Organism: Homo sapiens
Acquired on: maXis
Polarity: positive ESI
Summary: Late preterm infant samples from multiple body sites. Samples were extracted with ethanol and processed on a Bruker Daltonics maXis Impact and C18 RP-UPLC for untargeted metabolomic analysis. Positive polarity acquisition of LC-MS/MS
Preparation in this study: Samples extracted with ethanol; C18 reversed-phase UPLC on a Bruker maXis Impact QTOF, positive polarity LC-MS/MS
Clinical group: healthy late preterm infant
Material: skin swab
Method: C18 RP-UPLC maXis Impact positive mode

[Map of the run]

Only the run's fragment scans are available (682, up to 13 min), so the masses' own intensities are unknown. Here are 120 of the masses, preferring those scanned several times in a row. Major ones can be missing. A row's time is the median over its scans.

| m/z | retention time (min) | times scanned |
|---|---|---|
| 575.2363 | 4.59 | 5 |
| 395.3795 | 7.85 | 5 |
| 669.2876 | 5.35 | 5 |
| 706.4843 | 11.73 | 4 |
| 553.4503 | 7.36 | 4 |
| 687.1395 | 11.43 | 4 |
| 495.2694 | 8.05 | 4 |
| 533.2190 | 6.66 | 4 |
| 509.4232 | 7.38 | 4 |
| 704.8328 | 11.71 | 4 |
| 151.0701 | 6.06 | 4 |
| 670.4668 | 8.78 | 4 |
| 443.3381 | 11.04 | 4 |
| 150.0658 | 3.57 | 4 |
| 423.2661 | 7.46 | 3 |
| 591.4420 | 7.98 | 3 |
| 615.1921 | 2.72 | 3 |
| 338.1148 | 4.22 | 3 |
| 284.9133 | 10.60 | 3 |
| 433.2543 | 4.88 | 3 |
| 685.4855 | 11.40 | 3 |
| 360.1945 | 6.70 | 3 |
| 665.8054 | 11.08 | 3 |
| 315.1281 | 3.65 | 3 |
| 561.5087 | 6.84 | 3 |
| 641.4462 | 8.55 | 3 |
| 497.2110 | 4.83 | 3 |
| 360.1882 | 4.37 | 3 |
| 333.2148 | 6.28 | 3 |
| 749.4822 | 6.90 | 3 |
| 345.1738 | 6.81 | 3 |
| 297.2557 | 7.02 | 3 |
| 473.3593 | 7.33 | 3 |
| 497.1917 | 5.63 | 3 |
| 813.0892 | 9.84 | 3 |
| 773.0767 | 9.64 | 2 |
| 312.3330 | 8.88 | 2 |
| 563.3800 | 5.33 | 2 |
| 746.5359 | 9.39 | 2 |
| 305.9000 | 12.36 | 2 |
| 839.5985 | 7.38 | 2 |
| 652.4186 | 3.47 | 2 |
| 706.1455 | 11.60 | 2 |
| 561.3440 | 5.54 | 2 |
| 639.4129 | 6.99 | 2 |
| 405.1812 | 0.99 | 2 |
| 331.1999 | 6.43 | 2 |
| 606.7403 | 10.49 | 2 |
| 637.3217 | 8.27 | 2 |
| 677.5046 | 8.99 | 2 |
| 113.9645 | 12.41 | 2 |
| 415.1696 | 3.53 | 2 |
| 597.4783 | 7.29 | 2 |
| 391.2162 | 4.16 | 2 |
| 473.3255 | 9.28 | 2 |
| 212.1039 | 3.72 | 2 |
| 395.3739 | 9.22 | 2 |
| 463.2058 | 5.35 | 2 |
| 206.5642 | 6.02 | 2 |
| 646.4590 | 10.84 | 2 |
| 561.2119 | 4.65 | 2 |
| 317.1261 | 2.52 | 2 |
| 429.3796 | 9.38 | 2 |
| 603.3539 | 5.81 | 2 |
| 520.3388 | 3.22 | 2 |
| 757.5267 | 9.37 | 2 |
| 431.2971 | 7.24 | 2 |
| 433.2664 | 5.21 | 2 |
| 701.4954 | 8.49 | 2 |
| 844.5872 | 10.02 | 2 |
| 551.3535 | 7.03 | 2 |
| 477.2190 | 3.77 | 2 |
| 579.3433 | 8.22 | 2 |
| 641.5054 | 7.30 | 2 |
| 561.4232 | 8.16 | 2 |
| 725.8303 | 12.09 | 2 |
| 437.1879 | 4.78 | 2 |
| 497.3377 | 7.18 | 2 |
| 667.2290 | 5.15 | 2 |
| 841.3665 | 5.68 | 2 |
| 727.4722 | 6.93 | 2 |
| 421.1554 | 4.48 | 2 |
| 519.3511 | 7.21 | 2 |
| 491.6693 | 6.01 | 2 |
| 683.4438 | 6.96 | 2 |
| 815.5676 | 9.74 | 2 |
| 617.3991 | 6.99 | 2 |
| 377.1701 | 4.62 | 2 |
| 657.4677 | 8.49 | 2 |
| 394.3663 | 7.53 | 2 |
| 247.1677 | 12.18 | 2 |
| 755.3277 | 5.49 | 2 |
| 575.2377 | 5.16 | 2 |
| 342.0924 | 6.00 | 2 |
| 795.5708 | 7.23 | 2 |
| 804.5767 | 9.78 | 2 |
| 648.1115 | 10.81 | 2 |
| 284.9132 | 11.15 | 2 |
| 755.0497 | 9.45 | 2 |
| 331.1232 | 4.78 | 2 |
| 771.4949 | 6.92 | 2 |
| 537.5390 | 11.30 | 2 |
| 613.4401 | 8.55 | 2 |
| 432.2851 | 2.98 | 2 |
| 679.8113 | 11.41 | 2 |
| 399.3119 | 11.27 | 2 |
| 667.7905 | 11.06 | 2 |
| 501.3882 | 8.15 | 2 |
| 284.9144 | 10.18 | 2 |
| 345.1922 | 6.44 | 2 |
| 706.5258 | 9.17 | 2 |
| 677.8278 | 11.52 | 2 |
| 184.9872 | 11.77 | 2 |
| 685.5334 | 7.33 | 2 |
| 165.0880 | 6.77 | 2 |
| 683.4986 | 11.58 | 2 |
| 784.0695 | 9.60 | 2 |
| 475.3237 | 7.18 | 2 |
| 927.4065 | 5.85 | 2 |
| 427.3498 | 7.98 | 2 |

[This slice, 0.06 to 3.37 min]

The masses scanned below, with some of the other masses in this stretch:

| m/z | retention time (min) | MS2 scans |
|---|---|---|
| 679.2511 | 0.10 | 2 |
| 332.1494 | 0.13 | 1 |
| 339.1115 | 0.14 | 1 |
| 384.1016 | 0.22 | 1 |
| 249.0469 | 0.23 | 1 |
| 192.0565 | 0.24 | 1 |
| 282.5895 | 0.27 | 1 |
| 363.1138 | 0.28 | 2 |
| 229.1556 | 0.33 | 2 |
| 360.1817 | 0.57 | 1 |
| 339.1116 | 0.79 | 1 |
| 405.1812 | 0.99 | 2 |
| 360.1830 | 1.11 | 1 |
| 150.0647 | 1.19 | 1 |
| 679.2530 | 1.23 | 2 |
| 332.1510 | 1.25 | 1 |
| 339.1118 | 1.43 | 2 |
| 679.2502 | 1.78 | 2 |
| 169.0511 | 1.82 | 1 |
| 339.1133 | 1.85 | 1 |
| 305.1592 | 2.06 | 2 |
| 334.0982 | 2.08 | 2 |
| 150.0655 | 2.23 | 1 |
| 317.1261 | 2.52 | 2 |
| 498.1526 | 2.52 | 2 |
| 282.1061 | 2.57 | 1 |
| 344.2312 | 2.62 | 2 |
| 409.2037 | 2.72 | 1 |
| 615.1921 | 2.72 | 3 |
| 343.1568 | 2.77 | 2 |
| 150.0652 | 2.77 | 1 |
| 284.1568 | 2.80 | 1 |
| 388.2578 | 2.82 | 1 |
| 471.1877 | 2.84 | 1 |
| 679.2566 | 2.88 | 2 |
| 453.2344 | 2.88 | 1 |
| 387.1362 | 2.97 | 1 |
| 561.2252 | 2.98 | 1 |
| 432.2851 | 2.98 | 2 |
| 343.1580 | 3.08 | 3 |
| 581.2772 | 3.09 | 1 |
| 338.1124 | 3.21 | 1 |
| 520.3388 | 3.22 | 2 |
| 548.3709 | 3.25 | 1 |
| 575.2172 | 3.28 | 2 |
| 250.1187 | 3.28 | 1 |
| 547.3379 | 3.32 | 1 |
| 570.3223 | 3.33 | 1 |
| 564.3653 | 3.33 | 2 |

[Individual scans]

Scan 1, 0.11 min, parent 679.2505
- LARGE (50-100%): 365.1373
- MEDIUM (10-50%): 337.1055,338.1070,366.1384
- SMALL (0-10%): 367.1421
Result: Ranked ion formulas (unconfirmed): C29H43O18+ 0.09.

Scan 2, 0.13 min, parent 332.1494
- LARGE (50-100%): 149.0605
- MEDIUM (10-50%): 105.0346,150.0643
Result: Diethylene glycol dibenzoate, O=C(OCCOCCOC(=O)c1ccccc1)c1ccccc1; C18H18O5, [M+NH4]+. No standard was run. (p = 0.97). Class: Benzene and substituted derivatives.
Annotated peaks: m/z 149.0605 C9H9O2+ (piece *CCOC(=O)c1ccccc1); m/z 105.0346 C7H5O+ benzoyl
Chance of each structure for C18H18O5 [M+NH4]+: Diethylene glycol dibenzoate, O=C(OCCOCCOC(=O)c1ccccc1)c1ccccc1, p=97%; not listed, p=3%

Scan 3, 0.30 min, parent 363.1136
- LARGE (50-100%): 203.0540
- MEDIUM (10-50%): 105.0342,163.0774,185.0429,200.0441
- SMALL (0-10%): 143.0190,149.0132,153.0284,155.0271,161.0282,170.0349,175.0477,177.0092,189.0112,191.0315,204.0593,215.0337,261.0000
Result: Ranked ion formulas (unconfirmed): C16H19N4O4S+ 0.29.

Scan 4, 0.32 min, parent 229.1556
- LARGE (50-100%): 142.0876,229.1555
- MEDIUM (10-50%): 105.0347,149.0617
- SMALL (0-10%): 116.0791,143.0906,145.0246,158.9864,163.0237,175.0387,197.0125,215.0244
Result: Composition C11H21N2O3+; not identified further. A better scan would help confirm this. (p = 0.97).
Annotated peaks: m/z 229.1555 C11H21N2O3+ (precursor); m/z 142.0876 C7H12NO2+ loss of C4H9NO; m/z 105.0347 C7H5O+

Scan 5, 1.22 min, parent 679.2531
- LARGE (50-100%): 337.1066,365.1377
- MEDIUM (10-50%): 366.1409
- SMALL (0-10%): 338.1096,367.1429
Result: Ranked ion formulas (unconfirmed): C40H39O10+ 0.14.

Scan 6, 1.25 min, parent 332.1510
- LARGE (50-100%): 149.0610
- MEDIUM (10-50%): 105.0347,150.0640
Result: Diethylene glycol dibenzoate, O=C(OCCOCCOC(=O)c1ccccc1)c1ccccc1; C18H18O5, [M+NH4]+. No standard was run. (p = 0.97). Class: Benzene and substituted derivatives.
Annotated peaks: m/z 149.0610 C9H9O2+ (piece *CCOC(=O)c1ccccc1); m/z 105.0347 C7H5O+ benzoyl
Chance of each structure for C18H18O5 [M+NH4]+: Diethylene glycol dibenzoate, O=C(OCCOCCOC(=O)c1ccccc1)c1ccccc1, p=97%; not listed, p=3%

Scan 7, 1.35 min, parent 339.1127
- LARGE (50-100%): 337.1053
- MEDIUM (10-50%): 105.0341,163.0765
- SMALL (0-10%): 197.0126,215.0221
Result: [M+Na]+ of C18H18O5; best candidate, uncertain: Diethylene glycol dibenzoate, O=C(OCCOCCOC(=O)c1ccccc1)c1ccccc1. What was isolated is the M+2 isotope of that ion. (p = 0.67)

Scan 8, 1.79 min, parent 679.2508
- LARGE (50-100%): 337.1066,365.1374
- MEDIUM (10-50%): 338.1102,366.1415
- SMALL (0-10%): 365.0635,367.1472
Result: Ranked ion formulas (unconfirmed): C40H39O10+ 0.09.

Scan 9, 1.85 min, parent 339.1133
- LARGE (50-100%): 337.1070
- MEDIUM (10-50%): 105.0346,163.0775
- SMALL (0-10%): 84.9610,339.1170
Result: [M+Na]+ of C18H18O5; best candidate, uncertain: Diethylene glycol dibenzoate, O=C(OCCOCCOC(=O)c1ccccc1)c1ccccc1. What was isolated is the M+2 isotope of that ion. (p = 0.70)

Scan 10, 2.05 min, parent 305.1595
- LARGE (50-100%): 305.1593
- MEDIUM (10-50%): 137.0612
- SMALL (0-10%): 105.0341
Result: Likely Hexaethylene glycol, OCCOCCOCCOCCOCCOCCO (C12H26O7, [M+Na]+). This ion alone may not settle the call. (p = 0.76).
Annotated peaks: m/z 305.1593 C12H26NaO7+ (precursor); m/z 137.0612 C8H9O2+; m/z 105.0341 C7H5O+

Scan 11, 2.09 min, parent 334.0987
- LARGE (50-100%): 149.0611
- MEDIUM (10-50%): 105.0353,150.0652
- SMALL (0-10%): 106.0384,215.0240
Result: Unassigned.

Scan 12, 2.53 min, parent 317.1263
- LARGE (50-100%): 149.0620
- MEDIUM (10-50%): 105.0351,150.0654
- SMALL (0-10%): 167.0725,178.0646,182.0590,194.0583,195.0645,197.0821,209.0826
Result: Ion C14H21O8+, likely [M+H]+ of C14H20O8; structure open. Some main peaks are unassigned, so the spectrum may be mixed.

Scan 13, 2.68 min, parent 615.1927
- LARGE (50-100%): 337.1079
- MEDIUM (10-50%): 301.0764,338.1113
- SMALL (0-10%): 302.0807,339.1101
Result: Ranked ion formulas (unconfirmed): C27H35O16+ 0.54. Top candidate: [M+H]+ of C27H34O16. Under C27H35O16+: peaks explained: 337.1079 C20H17O5+, 301.0764 C9H17O11+.

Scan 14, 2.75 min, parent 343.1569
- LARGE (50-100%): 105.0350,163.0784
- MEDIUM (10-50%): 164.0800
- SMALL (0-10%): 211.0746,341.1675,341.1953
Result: Composition C20H23O5+; not identified further. A better scan would help confirm this. Some main peaks are unassigned, so the spectrum may be mixed.

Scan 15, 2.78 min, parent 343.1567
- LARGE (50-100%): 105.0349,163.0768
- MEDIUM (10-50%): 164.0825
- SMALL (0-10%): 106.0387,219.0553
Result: [M+H]+ of C20H22O5; best candidate, uncertain: Di(propylene glycol) dibenzoate, CC(COCC(C)OC(=O)c1ccccc1)OC(=O)c1ccccc1. (p = 0.61). Class: Benzene and substituted derivatives.
Annotated peaks: m/z 163.0768 C10H11O2+; m/z 105.0349 C7H5O+
Chance of each structure for C20H22O5 [M+H]+: Di(propylene glycol) dibenzoate, CC(COCC(C)OC(=O)c1ccccc1)OC(=O)c1ccccc1, p=61%; 2-(2-benzoyloxypropoxy)propyl benzoate, CC(COC(=O)c1ccccc1)OCC(C)OC(=O)c1ccccc1, p=11%; 3-(3-benzoyloxypropoxy)propyl benzoate, O=C(OCCCOCCCOC(=O)c1ccccc1)c1ccccc1, p=10%; 2-(1-benzoyloxypropan-2-yloxy)propyl benzoate, CC(COC(=O)c1ccccc1)OC(C)COC(=O)c1ccccc1, p=9%; not listed, p=9%

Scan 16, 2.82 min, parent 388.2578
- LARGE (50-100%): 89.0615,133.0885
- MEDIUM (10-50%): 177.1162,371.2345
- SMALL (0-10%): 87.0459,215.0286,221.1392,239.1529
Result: Composition C16H38NO9+; not identified further. (p = 0.99). Class: Organooxygen compounds.
Annotated peaks: m/z 89.0615 C4H9O2+; m/z 87.0459 C4H7O2+

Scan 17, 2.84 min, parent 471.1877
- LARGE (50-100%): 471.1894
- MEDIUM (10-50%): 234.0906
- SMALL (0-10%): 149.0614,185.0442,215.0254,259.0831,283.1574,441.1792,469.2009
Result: Ion C20H32NaO11+, likely [M+Na]+ of C20H32O11; structure open. (p = 0.92).
Annotated peaks: m/z 471.1894 C20H32NaO11+ (precursor); m/z 441.1792 C19H30NaO10+ loss of CH2O; m/z 283.1574 C15H23O5+; m/z 259.0831 C11H15O7+; m/z 149.0614 C9H9O2+
Chance of each structure for C20H32O11 [M+Na]+: COc1cc(OC(CO)COC2OC(CO)C(O)C(O)C2O)c(OC)cc1CCCO, p=17%; COc1cc(CCCO)cc(OC)c1OC(CO)COC1OC(CO)C(O)C(O)C1O (in silico), p=13%; not listed, p=70%

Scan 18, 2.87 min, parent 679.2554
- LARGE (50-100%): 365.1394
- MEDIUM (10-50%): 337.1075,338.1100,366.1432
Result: Ranked ion formulas (unconfirmed): C33H43O15+ 0.16; C40H39O10+ 0.11.

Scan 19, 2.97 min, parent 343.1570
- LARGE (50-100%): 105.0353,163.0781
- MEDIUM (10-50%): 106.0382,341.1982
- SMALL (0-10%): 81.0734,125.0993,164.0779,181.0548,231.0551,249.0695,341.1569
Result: Composition C20H23O5+; not identified further. A better scan would help confirm this. Some main peaks are unassigned, so the spectrum may be mixed.

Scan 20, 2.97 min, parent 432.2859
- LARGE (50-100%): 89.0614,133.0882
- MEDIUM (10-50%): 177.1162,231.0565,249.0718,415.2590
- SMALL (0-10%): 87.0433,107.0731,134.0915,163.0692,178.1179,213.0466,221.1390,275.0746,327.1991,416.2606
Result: Composition C18H42NO10+; not identified further. (p = 1.00). Class: Organooxygen compounds.
Annotated peaks: m/z 415.2590 C18H39O10+ loss of NH3; m/z 327.1991 C14H31O8+; m/z 221.1390 C10H21O5+; m/z 89.0614 C4H9O2+; m/z 87.0433 C4H7O2+

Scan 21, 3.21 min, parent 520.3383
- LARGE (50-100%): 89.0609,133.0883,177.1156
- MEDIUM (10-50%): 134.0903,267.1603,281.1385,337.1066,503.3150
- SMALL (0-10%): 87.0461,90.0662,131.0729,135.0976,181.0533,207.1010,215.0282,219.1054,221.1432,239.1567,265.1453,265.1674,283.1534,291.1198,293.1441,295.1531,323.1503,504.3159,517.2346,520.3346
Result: Composition C22H50NO12+; not identified further. (p = 0.97). Class: Organooxygen compounds.
Annotated peaks: m/z 520.3346 C22H50NO12+ (precursor); m/z 283.1534 C15H23O5+; m/z 281.1385 C15H21O5+; m/z 267.1603 C15H23O4+; m/z 265.1453 C15H21O4+; m/z 207.1010 C12H15O3+; m/z 89.0609 C4H9O2+; m/z 87.0461 C4H7O2+

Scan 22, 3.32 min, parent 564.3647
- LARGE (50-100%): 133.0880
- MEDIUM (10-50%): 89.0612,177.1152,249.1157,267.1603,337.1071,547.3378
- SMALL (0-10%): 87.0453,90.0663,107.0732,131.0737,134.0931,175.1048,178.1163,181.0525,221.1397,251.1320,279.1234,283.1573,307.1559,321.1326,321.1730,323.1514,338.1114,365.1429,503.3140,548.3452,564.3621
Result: Composition C24H54NO13+; not identified further. (p = 0.92). Class: Organooxygen compounds.
Annotated peaks: m/z 564.3621 C24H54NO13+ (precursor); m/z 547.3378 C24H51O13+ loss of NH3; m/z 307.1559 C17H23O5+; m/z 279.1234 C15H19O5+; m/z 267.1603 C15H23O4+; m/z 221.1397 C10H21O5+; m/z 133.0880 C6H13O3+; m/z 89.0612 C4H9O2+; m/z 87.0453 C4H7O2+

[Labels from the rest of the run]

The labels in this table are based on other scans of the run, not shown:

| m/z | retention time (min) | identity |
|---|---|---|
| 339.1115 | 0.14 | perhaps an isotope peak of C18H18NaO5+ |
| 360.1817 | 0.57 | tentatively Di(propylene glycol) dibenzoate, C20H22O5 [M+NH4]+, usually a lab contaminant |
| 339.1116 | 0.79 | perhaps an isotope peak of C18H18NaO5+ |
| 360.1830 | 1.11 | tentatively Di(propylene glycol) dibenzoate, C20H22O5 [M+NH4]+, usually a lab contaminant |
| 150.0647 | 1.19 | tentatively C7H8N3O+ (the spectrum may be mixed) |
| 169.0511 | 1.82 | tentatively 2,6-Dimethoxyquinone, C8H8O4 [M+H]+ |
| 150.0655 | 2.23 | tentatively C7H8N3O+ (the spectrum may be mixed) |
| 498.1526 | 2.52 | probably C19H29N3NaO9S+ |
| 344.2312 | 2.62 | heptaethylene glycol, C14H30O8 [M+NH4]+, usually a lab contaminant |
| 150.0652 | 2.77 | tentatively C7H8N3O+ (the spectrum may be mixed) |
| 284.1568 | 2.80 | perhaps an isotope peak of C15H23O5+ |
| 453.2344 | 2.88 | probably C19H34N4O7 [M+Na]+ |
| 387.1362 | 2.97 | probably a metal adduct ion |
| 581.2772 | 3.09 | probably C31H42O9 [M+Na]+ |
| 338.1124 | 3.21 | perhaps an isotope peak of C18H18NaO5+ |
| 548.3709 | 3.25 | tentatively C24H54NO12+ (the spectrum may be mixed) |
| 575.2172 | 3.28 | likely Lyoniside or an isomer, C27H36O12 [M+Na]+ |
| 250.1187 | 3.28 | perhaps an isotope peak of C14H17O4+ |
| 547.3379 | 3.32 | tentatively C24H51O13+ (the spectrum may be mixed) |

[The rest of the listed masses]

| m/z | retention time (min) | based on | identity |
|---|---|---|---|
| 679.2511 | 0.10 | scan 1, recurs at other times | unknown (perhaps background, or a peak's tail) |
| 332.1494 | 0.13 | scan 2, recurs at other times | Diethylene glycol dibenzoate, C18H18O5 [M+NH4]+, usually a lab contaminant (perhaps background, or a peak's tail) |
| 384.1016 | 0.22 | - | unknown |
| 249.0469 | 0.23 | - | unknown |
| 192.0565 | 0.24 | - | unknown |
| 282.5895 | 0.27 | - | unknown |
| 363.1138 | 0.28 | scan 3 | unknown |
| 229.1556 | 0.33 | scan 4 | probably C11H21N2O3+ |
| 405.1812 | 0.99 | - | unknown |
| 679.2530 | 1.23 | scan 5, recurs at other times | unknown (perhaps background, or a peak's tail) |
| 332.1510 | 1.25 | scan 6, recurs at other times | Diethylene glycol dibenzoate, C18H18O5 [M+NH4]+, usually a lab contaminant (perhaps background, or a peak's tail) |
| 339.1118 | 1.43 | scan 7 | perhaps an isotope peak of C18H18NaO5+ |
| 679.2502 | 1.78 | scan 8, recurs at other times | unknown (perhaps background, or a peak's tail) |
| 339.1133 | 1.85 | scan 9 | perhaps an isotope peak of C18H18NaO5+ |
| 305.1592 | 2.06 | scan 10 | likely Hexaethylene glycol, C12H26O7 [M+Na]+, usually a lab contaminant |
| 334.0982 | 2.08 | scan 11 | unknown |
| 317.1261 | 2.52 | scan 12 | probably C14H20O8 [M+H]+ (the spectrum may be mixed) |
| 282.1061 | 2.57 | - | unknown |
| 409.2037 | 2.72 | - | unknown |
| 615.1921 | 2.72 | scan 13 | unknown |
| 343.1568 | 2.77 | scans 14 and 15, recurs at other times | tentatively Di(propylene glycol) dibenzoate, C20H22O5 [M+H]+, usually a lab contaminant (perhaps background, or a peak's tail) |
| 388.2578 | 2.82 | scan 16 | C16H38NO9+ |
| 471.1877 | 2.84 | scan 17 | probably C20H32O11 [M+Na]+ |
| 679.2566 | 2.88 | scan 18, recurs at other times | unknown (perhaps background, or a peak's tail) |
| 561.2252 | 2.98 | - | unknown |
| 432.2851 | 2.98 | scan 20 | C18H42NO10+ |
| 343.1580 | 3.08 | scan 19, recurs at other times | probably C20H23O5+ (the spectrum may be mixed) (perhaps background, or a peak's tail) |
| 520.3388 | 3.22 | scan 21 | C22H50NO12+ |
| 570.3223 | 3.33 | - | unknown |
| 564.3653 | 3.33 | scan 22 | C24H54NO13+ |